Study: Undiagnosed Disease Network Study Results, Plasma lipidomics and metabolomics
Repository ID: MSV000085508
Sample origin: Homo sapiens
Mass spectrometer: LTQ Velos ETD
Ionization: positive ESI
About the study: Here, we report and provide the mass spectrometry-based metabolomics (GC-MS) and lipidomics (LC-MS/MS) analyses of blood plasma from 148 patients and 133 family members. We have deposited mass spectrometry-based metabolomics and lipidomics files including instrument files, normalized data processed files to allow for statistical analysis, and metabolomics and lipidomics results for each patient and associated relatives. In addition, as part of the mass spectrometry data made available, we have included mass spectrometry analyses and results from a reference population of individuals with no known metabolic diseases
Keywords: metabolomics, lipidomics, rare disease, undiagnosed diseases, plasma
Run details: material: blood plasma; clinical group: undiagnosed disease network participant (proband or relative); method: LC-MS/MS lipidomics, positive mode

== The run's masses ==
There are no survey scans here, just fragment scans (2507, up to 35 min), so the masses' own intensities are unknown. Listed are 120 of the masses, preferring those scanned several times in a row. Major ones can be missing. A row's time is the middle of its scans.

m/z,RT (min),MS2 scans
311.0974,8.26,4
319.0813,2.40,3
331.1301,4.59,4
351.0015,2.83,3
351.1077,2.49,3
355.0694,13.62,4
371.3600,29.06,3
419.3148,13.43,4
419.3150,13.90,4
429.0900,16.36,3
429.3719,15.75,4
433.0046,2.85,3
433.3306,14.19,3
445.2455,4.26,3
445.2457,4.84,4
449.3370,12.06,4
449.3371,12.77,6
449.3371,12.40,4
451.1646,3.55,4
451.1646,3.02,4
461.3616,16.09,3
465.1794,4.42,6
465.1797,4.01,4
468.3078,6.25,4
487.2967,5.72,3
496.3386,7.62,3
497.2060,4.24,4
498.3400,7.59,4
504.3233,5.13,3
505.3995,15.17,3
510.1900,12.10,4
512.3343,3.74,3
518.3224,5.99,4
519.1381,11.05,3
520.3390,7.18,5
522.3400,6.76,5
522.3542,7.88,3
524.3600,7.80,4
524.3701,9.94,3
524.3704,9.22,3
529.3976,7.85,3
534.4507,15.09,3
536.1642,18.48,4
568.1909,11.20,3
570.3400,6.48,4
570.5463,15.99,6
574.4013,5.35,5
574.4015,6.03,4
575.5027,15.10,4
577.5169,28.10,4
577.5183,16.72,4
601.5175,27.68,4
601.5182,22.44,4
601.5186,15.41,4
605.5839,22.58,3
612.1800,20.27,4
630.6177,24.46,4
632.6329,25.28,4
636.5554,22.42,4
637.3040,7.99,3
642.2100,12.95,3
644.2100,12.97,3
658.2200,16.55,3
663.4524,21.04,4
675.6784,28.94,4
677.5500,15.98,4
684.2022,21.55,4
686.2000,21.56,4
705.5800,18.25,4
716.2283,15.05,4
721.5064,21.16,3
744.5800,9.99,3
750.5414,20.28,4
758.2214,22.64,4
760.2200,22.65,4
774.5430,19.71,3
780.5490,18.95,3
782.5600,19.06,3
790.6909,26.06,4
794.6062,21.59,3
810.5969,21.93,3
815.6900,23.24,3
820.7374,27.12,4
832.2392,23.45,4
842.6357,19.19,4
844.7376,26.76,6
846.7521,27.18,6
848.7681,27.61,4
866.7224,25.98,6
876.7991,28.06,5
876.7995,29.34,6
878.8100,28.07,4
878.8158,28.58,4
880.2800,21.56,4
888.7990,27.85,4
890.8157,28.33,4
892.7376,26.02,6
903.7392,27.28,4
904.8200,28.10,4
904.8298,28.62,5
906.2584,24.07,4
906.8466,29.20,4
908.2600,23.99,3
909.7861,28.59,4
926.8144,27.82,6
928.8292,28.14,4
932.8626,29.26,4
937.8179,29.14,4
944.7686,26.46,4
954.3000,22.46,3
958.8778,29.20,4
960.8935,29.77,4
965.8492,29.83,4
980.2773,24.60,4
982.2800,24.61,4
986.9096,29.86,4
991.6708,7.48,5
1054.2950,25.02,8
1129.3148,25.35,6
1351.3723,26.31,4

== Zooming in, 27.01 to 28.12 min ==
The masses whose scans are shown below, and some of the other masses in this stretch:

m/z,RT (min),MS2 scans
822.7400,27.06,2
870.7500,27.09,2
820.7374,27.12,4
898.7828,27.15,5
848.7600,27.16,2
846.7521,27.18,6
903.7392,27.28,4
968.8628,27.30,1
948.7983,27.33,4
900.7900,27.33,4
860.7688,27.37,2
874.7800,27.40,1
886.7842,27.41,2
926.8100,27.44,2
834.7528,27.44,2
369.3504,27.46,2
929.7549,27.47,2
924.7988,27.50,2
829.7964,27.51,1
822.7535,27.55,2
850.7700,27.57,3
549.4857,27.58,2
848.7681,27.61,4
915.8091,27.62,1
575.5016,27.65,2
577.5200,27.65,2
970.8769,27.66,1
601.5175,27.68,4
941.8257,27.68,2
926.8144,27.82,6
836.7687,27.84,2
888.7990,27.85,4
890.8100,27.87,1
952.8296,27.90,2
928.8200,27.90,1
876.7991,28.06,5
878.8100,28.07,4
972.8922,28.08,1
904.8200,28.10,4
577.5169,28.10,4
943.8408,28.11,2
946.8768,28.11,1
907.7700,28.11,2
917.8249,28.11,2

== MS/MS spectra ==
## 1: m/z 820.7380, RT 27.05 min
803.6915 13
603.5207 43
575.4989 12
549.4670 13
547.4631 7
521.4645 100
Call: Ion formula probably C51H98NO6+. This scan alone may not settle the call.

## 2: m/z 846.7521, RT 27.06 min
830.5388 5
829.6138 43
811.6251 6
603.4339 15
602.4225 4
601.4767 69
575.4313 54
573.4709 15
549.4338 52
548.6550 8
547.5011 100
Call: The ion is C53H100NO6+. This scan alone may not settle the call. Much of the strong signal is not assigned to this ion.

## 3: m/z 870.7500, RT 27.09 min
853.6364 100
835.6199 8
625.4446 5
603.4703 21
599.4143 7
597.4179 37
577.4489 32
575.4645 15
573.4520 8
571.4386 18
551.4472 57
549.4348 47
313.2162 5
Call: Ion formula probably C55H100NO6+. This scan alone may not settle the call. Much of the strong signal is not assigned to this ion.

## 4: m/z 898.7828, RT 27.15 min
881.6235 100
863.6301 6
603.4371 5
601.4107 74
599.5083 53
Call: Ion formula probably C57H104NO6+. Much of the strong signal is not assigned to this ion.

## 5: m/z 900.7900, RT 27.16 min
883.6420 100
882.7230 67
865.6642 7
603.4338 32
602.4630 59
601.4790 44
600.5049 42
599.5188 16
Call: Ion formula probably C57H104NO6+. What was isolated is the M+2 isotope of that ion.

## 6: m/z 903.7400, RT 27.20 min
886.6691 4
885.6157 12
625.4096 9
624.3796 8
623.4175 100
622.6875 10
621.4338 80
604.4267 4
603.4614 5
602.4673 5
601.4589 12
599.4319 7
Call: The ion is C57H100NaO6+. This scan alone may not settle the call. Much of the strong signal is not assigned to this ion.

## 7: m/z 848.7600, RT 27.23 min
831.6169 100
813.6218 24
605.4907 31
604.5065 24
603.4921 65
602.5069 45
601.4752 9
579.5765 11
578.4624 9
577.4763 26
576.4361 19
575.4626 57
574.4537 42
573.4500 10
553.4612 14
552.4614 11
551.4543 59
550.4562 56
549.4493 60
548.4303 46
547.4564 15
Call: The ion is C53H100NO6+. What was isolated is the M+2 isotope of that ion.

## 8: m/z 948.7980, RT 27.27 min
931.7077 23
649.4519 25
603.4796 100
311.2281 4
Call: The ion is C61H106NO6+. This scan alone may not settle the call.

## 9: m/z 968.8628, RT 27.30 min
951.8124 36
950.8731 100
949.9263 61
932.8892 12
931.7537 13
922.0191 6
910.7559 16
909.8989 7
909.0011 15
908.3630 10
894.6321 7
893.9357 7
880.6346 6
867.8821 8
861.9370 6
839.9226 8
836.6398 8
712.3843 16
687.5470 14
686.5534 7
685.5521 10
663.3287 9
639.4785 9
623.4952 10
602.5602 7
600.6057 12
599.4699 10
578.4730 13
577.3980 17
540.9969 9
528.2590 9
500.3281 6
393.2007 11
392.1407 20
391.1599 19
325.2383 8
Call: Ion formula probably C62H114NO6+.

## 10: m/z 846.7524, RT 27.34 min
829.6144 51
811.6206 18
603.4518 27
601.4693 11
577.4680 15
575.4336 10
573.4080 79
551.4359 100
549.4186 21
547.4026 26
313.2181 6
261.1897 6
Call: The ion is C53H100NO6+. This scan alone may not settle the call. Much of the strong signal is not assigned to this ion.

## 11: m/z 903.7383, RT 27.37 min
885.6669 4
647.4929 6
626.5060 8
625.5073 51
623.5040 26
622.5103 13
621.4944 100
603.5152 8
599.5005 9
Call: Ion formula probably C57H100NaO6+.

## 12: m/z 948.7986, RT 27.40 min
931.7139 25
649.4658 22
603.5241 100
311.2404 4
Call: Ion formula probably C61H106NO6+.
Peak formulas, by exact mass:
- 603.5241 C38H69NO4+•

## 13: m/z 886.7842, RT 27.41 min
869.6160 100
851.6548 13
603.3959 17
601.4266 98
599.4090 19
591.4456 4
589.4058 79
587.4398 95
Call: The ion is C56H104NO6+. This scan alone may not settle the call. Much of the strong signal is not assigned to this ion.

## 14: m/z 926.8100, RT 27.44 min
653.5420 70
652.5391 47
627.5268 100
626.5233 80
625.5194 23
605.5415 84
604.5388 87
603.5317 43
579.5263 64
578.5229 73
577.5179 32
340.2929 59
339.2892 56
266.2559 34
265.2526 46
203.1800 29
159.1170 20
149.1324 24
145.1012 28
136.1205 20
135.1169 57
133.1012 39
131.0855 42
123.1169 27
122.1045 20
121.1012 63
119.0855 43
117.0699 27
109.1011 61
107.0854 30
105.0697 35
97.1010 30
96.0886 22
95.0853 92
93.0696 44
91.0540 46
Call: The ion is C59H106NO6+. What was isolated is the M+2 isotope of that ion.

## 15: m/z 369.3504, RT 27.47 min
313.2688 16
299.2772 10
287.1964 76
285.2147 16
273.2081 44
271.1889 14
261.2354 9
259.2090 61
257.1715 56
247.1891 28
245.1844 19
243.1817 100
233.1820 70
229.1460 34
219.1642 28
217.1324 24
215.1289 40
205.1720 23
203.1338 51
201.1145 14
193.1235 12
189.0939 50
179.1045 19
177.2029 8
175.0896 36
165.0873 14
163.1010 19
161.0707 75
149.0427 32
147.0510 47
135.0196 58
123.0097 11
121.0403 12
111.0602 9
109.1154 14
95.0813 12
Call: The ion is C27H45+. This scan alone may not settle the call. Much of the strong signal is not assigned to this ion.

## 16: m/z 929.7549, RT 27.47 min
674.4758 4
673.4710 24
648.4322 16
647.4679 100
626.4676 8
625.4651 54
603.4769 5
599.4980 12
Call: The ion is C59H102NaO6+. This scan alone may not settle the call.

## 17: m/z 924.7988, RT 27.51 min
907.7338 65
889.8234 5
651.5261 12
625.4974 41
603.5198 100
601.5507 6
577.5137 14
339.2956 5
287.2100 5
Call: Ion formula probably C59H106NO6+. This scan alone may not settle the call.

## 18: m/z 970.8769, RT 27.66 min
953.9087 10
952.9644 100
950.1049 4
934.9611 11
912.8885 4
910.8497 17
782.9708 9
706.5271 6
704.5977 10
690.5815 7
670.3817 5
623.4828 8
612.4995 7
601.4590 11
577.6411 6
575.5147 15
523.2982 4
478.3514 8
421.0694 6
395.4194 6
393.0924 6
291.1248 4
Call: Ion formula probably C62H116NO6+.

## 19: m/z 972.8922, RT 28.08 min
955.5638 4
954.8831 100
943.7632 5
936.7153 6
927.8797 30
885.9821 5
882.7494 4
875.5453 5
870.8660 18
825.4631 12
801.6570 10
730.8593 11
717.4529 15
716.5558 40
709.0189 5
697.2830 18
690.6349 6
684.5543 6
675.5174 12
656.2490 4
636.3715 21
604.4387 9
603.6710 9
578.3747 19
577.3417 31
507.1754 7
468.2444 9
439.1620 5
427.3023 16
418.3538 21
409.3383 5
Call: The ion is C62H118NO6+.

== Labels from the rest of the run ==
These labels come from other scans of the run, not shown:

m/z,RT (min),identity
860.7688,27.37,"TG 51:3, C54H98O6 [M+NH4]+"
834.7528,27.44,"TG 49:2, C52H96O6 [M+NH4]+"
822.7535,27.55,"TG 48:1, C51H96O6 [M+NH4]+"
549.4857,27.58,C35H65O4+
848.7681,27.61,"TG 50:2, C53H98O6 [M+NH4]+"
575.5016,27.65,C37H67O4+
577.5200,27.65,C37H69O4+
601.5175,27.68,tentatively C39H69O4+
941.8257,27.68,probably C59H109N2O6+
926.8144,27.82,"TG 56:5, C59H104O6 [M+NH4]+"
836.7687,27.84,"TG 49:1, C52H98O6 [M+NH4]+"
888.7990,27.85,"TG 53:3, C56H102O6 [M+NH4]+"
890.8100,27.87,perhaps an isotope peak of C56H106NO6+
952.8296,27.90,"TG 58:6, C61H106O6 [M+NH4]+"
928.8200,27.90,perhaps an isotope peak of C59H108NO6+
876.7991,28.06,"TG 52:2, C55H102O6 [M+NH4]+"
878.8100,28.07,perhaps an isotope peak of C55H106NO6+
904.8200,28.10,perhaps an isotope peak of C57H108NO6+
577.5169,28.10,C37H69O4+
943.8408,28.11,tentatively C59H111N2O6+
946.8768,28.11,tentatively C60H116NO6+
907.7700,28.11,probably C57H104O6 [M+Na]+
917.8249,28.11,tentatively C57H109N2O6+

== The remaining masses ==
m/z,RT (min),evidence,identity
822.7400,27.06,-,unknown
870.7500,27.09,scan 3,tentatively C55H100NO6+ (the spectrum may be mixed)
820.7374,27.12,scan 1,tentatively C51H98NO6+
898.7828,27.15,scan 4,tentatively C57H104NO6+ (the spectrum may be mixed)
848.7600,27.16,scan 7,perhaps an isotope peak of C53H100NO6+
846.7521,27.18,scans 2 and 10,probably C53H100NO6+ (the spectrum may be mixed)
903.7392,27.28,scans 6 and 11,probably C57H100NaO6+ (the spectrum may be mixed)
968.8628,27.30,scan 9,tentatively C62H114NO6+
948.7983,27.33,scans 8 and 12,probably C61H106NO6+
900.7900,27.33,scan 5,perhaps an isotope peak of C57H104NO6+
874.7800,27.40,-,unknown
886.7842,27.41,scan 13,probably C56H104NO6+ (the spectrum may be mixed)
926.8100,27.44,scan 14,perhaps an isotope peak of C59H106NO6+
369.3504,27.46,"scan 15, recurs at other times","probably C27H45+ (the spectrum may be mixed) (perhaps background, or a peak's tail)"
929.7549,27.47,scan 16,probably C59H102NaO6+
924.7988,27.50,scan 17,tentatively C59H106NO6+
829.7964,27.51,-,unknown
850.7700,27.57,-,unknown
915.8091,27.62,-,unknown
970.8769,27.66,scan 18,tentatively C62H116NO6+
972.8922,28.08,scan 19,probably C62H118NO6+